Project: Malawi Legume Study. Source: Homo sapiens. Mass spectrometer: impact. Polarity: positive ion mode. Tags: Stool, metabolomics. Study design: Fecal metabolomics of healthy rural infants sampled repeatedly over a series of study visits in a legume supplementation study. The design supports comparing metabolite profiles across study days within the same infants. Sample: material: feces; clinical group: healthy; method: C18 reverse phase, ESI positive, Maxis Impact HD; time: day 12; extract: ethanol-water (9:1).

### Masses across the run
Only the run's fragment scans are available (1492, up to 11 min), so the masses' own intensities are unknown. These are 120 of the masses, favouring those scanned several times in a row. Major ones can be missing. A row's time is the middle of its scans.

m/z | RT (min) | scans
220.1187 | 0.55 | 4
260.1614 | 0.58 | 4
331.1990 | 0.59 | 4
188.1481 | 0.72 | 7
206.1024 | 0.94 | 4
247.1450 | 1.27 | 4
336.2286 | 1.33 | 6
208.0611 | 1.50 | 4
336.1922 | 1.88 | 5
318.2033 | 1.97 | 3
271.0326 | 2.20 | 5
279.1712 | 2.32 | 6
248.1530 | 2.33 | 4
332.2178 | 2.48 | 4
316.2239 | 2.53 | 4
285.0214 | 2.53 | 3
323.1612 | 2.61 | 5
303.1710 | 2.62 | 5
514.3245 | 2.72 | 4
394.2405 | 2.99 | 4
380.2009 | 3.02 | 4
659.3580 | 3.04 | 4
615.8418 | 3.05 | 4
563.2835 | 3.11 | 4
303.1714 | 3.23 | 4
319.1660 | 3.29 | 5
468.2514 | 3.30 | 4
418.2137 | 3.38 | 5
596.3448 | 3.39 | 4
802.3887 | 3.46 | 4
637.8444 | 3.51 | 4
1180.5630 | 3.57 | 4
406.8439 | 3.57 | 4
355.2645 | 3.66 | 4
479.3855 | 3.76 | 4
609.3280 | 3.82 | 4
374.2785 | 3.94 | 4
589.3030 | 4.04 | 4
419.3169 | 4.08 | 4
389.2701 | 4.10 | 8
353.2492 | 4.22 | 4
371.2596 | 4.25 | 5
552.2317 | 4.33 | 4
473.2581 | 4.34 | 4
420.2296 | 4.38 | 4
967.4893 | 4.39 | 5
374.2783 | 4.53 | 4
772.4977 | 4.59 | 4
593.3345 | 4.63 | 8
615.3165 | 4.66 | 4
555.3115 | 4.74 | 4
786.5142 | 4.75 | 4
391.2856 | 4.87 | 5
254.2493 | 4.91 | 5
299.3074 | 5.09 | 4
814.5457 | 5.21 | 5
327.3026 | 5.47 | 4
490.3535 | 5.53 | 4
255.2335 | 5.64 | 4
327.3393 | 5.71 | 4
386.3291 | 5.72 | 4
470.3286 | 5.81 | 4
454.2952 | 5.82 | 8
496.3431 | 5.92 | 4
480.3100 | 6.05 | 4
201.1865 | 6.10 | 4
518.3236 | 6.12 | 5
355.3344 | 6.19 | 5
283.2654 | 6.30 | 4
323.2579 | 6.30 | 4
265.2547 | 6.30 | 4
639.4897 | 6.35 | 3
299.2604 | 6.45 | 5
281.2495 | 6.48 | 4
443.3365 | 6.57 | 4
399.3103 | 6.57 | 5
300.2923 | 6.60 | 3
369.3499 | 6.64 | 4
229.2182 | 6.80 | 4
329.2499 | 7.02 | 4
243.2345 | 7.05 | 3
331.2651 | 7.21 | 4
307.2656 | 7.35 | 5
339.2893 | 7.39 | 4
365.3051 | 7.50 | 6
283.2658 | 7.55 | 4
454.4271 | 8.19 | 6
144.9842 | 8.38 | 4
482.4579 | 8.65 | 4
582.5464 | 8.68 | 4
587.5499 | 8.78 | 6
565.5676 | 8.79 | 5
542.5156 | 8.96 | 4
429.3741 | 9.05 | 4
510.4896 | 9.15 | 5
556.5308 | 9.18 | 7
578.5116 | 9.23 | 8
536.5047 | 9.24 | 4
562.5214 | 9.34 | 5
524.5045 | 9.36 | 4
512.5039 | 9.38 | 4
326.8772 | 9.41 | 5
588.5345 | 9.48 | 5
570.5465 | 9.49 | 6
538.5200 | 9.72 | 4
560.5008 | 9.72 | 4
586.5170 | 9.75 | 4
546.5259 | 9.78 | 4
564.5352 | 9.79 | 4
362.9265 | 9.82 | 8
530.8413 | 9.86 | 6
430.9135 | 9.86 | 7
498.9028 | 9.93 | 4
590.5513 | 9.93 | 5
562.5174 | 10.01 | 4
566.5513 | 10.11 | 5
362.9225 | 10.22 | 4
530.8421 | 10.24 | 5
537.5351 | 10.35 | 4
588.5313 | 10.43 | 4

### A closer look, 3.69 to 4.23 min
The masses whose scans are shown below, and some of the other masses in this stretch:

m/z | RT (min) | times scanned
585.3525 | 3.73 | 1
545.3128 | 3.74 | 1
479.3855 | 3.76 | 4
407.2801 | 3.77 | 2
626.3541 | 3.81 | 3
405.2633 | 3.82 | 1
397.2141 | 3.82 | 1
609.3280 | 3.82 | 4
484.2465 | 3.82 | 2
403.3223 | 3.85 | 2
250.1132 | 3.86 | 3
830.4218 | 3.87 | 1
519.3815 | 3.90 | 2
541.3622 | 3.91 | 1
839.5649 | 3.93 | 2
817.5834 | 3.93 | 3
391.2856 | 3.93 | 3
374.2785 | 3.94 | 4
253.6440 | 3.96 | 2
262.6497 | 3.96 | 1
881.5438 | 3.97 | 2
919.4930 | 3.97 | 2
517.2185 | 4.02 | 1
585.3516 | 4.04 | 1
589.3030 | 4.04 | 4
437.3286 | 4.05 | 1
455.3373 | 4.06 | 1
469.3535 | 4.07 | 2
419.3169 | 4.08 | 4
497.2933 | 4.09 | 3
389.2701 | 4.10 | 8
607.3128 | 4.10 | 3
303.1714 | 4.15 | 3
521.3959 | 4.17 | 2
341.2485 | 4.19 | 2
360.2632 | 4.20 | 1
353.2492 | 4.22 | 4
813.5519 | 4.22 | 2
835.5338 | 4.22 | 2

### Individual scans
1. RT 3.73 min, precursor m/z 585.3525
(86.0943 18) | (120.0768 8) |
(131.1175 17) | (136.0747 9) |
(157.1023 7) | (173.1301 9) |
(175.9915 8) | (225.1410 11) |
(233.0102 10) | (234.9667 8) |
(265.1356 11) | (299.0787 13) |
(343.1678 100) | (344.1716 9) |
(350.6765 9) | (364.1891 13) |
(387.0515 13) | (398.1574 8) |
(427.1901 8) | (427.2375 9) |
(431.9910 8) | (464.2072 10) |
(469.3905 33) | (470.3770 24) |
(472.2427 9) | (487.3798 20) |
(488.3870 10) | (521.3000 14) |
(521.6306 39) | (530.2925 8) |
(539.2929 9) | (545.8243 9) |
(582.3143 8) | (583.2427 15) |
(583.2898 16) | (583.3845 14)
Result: Tentative composition C27H53O13+. A better scan would help confirm this. Much of the strong signal is not assigned to this ion.

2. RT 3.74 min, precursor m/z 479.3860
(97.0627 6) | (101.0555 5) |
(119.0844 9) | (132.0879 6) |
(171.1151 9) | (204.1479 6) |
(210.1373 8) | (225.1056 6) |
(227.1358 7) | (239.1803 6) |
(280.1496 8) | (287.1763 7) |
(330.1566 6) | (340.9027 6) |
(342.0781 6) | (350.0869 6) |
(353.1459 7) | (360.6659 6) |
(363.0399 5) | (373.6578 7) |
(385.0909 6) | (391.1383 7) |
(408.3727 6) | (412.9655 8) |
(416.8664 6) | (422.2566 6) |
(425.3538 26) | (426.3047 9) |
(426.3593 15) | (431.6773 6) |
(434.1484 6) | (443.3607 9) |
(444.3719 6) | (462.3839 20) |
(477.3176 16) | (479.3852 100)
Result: Tentative composition C28H51N2O4+. A better scan would help confirm this.

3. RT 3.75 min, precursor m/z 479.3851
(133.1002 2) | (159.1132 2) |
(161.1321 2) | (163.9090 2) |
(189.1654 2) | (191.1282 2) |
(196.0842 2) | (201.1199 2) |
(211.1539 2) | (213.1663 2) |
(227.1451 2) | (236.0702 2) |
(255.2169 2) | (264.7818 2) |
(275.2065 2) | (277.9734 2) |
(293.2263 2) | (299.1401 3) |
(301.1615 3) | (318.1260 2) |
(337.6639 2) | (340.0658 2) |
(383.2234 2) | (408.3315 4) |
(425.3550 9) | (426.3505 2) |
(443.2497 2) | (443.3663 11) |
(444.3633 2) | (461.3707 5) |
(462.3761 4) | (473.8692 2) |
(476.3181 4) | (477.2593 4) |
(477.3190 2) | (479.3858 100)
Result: Tentatively Putrescine-CA, CC(CCC(=O)NCCCCN)C1CCC2C3C(O)CC4CC(O)CCC4(C)C3CC(O)C12C or a related isomer (C28H50N2O4, [M+H]+).

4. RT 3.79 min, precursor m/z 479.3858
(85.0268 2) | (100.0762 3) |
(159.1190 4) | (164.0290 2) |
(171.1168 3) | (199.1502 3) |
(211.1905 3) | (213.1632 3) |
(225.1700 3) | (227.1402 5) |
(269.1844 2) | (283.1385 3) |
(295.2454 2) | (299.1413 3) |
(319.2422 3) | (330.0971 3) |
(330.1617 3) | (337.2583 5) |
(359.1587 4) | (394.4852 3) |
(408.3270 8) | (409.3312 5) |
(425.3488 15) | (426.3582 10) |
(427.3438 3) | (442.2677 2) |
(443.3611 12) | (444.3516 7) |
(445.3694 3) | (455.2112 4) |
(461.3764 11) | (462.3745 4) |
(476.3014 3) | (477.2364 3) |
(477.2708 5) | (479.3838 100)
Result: Tentatively Putrescine-CA, CC(CCC(=O)NCCCCN)C1CCC2C3C(O)CC4CC(O)CCC4(C)C3CC(O)C12C or a related isomer (C28H50N2O4, [M+H]+). Confidence 0.58. Likely class: Steroids and steroid derivatives.
Ranked candidates: Putrescine-CA, CC(CCC(=O)NCCCCN)C1CCC2C3C(O)CC4CC(O)CCC4(C)C3CC(O)C12C as [M+H]+ 13% | CC(CCC(=O)NCCN(C)C)C1CCC2C3C(O)CC4CC(O)CCC4(C)C3CC(O)C12C as [M+H]+ 11% | CC(CCC(=O)NCCCCN)C1CCC2C3C(O)C(O)C4CC(O)CCC4(C)C3CCC12C as [M+H]+ (in silico) 5% | CC(CCC(=O)NCC1CC1)C1CCC2C3C(O)CC4CC(O)CCC4(C)C3CC(O)C12C as [M+NH4]+ 5% | not listed 66%
Peak formulas, by exact mass: 479.3838 C28H51N2O4+ precursor | 461.3764 C28H49N2O3+ (H2O lost) | 444.3516 C28H46NO3+ (H2O + NH3 lost) | 443.3611 C28H47N2O2+ (2 H2O lost) | 426.3582 C25H48NO4+ (C3H3N lost) | 409.3312 C25H45O4+ (C3H6N2 lost) | 408.3270 C28H42NO+ | 319.2422 C19H31N2O2+ | 227.1402 C11H19N2O3+ | 213.1632 C16H21+ | 199.1502 C15H19+ | 171.1168 C13H15+ | 159.1190 C12H15+ | 100.0762 C5H10NO+

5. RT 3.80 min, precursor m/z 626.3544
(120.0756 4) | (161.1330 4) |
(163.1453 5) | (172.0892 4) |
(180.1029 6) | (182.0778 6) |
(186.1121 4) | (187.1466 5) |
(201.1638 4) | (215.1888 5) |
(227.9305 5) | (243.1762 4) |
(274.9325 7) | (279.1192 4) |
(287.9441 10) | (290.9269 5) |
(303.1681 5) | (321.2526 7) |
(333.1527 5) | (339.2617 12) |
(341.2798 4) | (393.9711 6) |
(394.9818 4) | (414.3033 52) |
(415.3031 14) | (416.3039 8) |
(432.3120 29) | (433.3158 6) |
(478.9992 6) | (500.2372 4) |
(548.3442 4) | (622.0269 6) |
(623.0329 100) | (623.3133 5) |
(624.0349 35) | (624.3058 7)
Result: Tentative composition C32H52NO11+. Much of the strong signal is not assigned to this ion.

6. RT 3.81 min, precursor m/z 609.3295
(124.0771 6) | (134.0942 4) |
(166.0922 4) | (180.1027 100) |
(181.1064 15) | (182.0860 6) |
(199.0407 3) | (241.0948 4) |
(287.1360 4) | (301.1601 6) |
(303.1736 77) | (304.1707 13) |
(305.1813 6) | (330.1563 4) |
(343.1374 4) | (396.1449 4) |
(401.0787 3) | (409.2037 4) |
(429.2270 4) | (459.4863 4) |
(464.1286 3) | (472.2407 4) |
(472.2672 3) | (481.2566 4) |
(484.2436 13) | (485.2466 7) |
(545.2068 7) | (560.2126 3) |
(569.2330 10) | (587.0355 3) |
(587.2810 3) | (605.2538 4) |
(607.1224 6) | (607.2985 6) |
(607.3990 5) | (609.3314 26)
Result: Likely formula C33H44N4O7 ([M+H]+, ion C33H45N4O7+). Confidence 0.81. Likely class: Tetrapyrroles and derivatives.
Peak formulas, by exact mass: 609.3314 C33H45N4O7+ precursor | 484.2436 C26H34N3O6+ | 481.2566 C29H37O6+ | 330.1563 C15H24NO7+ | 305.1813 C12H25N4O5+ | 304.1707 C21H22NO+ | 301.1601 C22H21O+ | 287.1360 C11H19N4O5+ | 180.1027 C10H14NO2+ | 124.0771 C7H10NO+

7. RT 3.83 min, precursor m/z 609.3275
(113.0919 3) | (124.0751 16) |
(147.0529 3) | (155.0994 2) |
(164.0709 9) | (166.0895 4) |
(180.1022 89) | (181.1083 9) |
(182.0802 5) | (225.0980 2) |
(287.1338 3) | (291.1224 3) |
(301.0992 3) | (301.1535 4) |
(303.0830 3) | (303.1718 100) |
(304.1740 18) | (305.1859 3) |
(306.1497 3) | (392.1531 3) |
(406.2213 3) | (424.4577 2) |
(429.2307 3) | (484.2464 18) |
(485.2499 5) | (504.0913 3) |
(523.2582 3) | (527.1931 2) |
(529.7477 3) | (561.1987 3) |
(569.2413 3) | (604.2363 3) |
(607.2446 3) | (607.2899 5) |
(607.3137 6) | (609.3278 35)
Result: Likely formula C33H44N4O7 ([M+H]+, ion C33H45N4O7+). Confidence 0.84. Likely class: Tetrapyrroles and derivatives.
Peak formulas, by exact mass: 609.3278 C33H45N4O7+ precursor | 303.1718 C17H23N2O3+ | 180.1022 C10H14NO2+ | 164.0709 C9H10NO2+

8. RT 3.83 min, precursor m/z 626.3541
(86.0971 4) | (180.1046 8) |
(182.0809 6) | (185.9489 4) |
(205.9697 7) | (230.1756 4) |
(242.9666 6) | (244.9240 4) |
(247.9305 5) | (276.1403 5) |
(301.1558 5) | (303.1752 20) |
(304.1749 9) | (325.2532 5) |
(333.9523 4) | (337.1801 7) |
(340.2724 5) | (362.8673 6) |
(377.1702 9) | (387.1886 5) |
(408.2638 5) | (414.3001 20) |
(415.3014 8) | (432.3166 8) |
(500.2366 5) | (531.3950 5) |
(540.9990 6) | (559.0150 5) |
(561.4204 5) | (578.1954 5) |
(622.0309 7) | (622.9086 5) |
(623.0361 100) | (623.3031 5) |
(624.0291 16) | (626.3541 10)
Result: Comes out with scan 6, and together they fit one molecule, C33H44N4O7, as [M+H]+ there and [M+NH4]+ here. Going by this scan only: The ion is C32H52NO11+. A better scan would help confirm this. Much of the strong signal is not assigned to this ion.

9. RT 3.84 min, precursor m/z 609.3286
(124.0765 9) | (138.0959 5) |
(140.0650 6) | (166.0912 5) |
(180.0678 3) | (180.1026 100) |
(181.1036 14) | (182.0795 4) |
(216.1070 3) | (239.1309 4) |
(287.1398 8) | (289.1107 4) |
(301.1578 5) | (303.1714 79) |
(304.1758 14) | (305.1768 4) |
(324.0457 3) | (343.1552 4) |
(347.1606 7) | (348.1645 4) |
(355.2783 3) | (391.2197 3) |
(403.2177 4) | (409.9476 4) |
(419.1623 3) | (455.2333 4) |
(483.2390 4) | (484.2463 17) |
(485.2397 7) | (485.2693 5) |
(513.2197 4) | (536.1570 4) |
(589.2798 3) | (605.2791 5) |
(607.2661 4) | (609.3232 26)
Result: Likely formula C33H44N4O7 ([M+H]+, ion C33H45N4O7+). Confidence 0.82. Likely class: Tetrapyrroles and derivatives.
Peak formulas, by exact mass: 485.2397 C25H33N4O6+ | 303.1714 C17H23N2O3+ | 287.1398 C16H19N2O3+ | 180.1026 C10H14NO2+ | 124.0765 C7H10NO+

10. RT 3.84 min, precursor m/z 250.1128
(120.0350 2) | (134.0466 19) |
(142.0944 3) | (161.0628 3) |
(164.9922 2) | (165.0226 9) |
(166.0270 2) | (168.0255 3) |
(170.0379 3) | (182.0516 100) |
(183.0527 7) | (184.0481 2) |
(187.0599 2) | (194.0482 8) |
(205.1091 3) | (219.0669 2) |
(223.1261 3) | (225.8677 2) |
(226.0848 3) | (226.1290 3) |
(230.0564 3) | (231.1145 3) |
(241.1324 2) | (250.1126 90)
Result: Tentative composition C11H16N5S+. A better scan would help confirm this. Confidence 0.70.
Ranked candidates for C11H15N5S [M+H]+: N-(3-methylbut-2-enyl)-2-methylsulfanyl-7H-purin-6-amine, CSc1nc(NCC=C(C)C)c2[nH]cnc2n1 26% | not listed 74%
Peak formulas, by exact mass: 250.1126 C11H16N5S+ precursor | 182.0516 C6H8N5S+ (C5H8 lost) | 165.0226 C6H5N4S+ (C5H11N lost) | 134.0466 C5H4N5+

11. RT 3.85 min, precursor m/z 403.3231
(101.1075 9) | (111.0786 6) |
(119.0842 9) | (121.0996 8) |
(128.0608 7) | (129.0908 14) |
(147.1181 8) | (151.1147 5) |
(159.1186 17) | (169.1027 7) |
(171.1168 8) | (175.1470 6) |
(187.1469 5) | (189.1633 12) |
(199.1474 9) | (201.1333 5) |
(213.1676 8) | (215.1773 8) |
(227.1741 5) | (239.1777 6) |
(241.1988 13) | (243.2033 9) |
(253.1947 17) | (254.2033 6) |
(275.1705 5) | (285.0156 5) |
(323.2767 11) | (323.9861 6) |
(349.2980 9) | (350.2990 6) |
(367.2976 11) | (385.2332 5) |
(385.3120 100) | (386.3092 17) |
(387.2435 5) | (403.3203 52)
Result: Tentative composition C26H43O3+. Confidence 0.87. Likely class: Steroids and steroid derivatives.
Peak formulas, by exact mass: 403.3203 C26H43O3+ precursor | 385.3120 C26H41O2+ (H2O lost) | 323.2767 C24H35+ | 199.1474 C15H19+ | 189.1633 C14H21+ | 171.1168 C13H15+ | 169.1027 C13H13+ | 159.1186 C12H15+ | 147.1181 C11H15+ | 129.0908 C7H13O2+

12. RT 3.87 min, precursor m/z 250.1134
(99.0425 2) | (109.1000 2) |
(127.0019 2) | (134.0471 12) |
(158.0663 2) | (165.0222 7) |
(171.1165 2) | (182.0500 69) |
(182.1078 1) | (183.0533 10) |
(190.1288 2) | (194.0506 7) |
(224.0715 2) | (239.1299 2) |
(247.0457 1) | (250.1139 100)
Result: Tentatively N-(3-methylbut-2-enyl)-2-methylsulfanyl-7H-purin-6-amine, CSc1nc(NCC=C(C)C)c2[nH]cnc2n1 (C11H15N5S, [M+H]+). A better scan would help confirm this. Confidence 0.53.
Ranked candidates for C11H15N5S [M+H]+: N-(3-methylbut-2-enyl)-2-methylsulfanyl-7H-purin-6-amine, CSc1nc(NCC=C(C)C)c2[nH]cnc2n1 53% | not listed 47%
Peak formulas, by exact mass: 250.1139 C11H16N5S+ precursor | 194.0506 C7H8N5S+ (C4H8 lost) | 182.0500 C6H8N5S+ (C5H8 lost) | 165.0222 C6H5N4S+ (C5H11N lost) | 134.0471 C5H4N5+

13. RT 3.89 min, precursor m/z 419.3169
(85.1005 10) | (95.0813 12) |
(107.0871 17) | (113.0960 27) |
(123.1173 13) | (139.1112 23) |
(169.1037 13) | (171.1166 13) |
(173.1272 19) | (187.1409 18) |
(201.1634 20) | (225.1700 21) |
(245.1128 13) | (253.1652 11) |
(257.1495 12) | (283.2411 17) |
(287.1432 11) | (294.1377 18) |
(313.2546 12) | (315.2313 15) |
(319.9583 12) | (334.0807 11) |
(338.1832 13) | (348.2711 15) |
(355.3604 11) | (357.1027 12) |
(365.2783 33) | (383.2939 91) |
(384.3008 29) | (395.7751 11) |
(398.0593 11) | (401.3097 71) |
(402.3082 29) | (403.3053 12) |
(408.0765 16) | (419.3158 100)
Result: Tentative composition C26H43O4+. Confidence 0.88.
Ranked candidates: CCC1C(=O)C2C3CCC(C(C)CCC(=O)O)C3(C)CCC2C2(C)CCC(O)CC12 as [M+H]+ 19% | CCC1C(O)C2C3CCC(C(C)CCC(=O)O)C3(C)CC(O)C2C2(C)CCC(O)CC12 as [M+H-H2O]+ 11% | CC(=O)C1CC(O)CC2CCC3C4CCC(C(C)CCC(=O)O)C4(C)CCC3C21C as [M+H]+ 5% | CC=C1C(O)C2C(CCC3(C)C(C(C)CCC(=O)O)CCC23)C2(C)CCC(O)CC12 as [M+H]+ 4% | not listed 61%
Peak formulas, by exact mass: 419.3158 C26H43O4+ precursor | 401.3097 C26H41O3+ (H2O lost) | 383.2939 C26H39O2+ (2 H2O lost) | 315.2313 C21H31O2+ | 313.2546 C22H33O+ | 283.2411 C21H31+ | 201.1634 C15H21+ | 171.1166 C13H15+ | 139.1112 C9H15O+ | 123.1173 C9H15+ | 113.0960 C7H13O+ | 107.0871 C8H11+ | 85.1005 C6H13+

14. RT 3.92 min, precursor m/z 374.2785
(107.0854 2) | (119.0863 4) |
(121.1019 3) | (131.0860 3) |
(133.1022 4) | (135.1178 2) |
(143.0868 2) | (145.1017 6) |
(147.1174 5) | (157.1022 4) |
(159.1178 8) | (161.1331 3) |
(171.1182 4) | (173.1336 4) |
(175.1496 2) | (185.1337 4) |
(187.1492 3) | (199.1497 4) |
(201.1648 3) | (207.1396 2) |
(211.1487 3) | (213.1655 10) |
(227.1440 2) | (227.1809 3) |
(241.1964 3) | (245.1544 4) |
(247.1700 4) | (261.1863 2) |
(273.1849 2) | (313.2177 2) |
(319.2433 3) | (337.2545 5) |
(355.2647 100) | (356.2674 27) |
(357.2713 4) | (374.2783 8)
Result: Small ions: 159.1178 C12H15+. Formula candidates: C22H36N3O2+ 0.20. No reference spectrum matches.

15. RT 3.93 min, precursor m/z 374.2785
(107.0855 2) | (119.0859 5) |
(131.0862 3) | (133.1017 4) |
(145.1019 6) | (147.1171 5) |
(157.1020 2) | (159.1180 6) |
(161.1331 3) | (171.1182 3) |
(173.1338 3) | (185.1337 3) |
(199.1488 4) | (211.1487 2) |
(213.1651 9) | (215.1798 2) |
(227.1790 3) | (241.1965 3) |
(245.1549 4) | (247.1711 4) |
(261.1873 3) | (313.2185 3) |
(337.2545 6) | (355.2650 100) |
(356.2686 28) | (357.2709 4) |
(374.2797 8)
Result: Formula candidates: C22H36N3O2+ 0.66. The first would be C22H35N3O2 as [M+H]+. Under C22H36N3O2+: fragment formulas: 245.1549 C16H21O2+, 213.1651 C16H21+, 199.1488 C15H19+, 159.1180 C12H15+, 147.1171 C11H15+, 145.1019 C11H13+, 119.0859 C9H11+. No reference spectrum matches.

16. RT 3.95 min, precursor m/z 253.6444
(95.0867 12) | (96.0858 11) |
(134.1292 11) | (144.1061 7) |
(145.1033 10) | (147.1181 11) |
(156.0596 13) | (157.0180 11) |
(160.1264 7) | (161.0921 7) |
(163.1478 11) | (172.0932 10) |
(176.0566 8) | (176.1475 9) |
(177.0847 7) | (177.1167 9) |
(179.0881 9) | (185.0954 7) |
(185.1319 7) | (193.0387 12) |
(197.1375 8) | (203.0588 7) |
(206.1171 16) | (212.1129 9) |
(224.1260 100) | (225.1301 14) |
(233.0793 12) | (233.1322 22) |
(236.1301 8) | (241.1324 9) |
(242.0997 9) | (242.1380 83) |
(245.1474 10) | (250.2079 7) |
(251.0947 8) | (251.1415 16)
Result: No confident formula. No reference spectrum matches.

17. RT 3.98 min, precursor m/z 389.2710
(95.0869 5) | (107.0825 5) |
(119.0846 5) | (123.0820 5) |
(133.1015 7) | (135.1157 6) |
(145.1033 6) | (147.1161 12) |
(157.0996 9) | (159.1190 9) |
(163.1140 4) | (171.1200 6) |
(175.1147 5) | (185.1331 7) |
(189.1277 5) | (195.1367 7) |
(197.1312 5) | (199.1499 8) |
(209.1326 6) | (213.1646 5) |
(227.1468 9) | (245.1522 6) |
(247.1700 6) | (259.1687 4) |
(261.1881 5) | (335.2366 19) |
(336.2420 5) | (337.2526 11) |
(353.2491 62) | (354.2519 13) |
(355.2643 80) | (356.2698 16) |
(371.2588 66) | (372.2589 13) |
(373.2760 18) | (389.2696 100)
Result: The ion is C24H37O4+.

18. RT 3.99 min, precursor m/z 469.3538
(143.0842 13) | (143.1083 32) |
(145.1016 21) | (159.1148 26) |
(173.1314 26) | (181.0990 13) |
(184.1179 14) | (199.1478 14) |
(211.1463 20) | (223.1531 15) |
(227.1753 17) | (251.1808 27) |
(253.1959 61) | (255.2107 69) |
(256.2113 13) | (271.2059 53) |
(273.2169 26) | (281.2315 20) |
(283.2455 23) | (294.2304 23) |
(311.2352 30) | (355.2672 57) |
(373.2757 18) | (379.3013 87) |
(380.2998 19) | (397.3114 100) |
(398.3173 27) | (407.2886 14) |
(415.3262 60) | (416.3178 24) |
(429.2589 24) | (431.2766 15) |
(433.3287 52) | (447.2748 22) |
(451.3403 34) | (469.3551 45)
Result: Likely formula C27H48O6 ([M+H]+, ion C27H49O6+). Confidence 0.86. Likely class: Steroids and steroid derivatives.
Peak formulas, by exact mass: 469.3551 C27H49O6+ precursor | 451.3403 C27H47O5+ (H2O lost) | 415.3262 C27H43O3+ (3 H2O lost) | 397.3114 C27H41O2+ | 379.3013 C27H39O+ | 373.2757 C24H37O3+ | 355.2672 C24H35O2+ | 255.2107 C19H27+ | 253.1959 C19H25+ | 251.1808 C19H23+ | 223.1531 C10H23O5+ | 199.1478 C15H19+ | 145.1016 C11H13+ | 143.1083 C8H15O2+

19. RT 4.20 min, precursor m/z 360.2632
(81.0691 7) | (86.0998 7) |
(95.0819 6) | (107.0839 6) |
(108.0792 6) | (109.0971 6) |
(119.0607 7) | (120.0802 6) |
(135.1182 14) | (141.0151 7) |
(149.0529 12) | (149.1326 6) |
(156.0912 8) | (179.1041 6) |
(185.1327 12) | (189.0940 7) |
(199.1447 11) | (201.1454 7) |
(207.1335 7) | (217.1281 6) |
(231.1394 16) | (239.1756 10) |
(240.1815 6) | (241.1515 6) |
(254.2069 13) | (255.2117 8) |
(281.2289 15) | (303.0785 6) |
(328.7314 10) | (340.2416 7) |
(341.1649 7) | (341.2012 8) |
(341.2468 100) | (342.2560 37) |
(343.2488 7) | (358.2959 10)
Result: Losses from the precursor: H2O to 342.2560. Small ions: 135.1182 C10H15+. Formula candidates: C21H34N3O2+ 0.30. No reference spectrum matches.

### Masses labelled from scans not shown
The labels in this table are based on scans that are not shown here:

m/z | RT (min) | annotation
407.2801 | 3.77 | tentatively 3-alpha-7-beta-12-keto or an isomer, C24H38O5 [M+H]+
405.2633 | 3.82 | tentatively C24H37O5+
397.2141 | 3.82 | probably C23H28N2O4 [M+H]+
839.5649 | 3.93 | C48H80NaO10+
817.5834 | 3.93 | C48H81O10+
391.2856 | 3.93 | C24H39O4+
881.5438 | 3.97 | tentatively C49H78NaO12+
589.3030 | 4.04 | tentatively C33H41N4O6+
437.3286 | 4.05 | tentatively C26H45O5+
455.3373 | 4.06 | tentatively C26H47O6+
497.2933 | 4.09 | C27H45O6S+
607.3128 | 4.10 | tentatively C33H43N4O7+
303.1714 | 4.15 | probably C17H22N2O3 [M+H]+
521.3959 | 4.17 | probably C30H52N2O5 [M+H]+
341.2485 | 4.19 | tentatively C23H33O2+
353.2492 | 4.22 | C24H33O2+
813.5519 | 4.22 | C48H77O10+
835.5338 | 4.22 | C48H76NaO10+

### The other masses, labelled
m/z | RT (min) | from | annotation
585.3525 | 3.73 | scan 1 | tentatively C27H53O13+ (the spectrum may be mixed)
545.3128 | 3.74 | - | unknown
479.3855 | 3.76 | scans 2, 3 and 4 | tentatively Putrescine-CA or an isomer, C28H50N2O4 [M+H]+
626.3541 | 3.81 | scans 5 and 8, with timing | tentatively C32H52NO11+ (the spectrum may be mixed), though it may just be [M+NH4]+ of the molecule that gives 609.3280 (C33H44N4O7)
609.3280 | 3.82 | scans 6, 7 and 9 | probably C33H44N4O7 [M+H]+
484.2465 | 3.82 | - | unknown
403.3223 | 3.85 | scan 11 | tentatively C26H43O3+
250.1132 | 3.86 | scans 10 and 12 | tentatively N-(3-methylbut-2-enyl)-2-methylsulfanyl-7H-purin-6-amine, C11H15N5S [M+H]+
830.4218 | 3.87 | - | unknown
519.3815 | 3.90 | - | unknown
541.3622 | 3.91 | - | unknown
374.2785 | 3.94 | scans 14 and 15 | unknown
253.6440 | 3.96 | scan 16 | unknown
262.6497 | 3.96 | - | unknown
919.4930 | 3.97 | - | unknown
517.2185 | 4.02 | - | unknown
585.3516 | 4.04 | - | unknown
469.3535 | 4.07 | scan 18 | probably C27H48O6 [M+H]+
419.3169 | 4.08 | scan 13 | tentatively C26H43O4+
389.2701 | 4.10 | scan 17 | probably C24H37O4+
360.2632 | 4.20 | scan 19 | unknown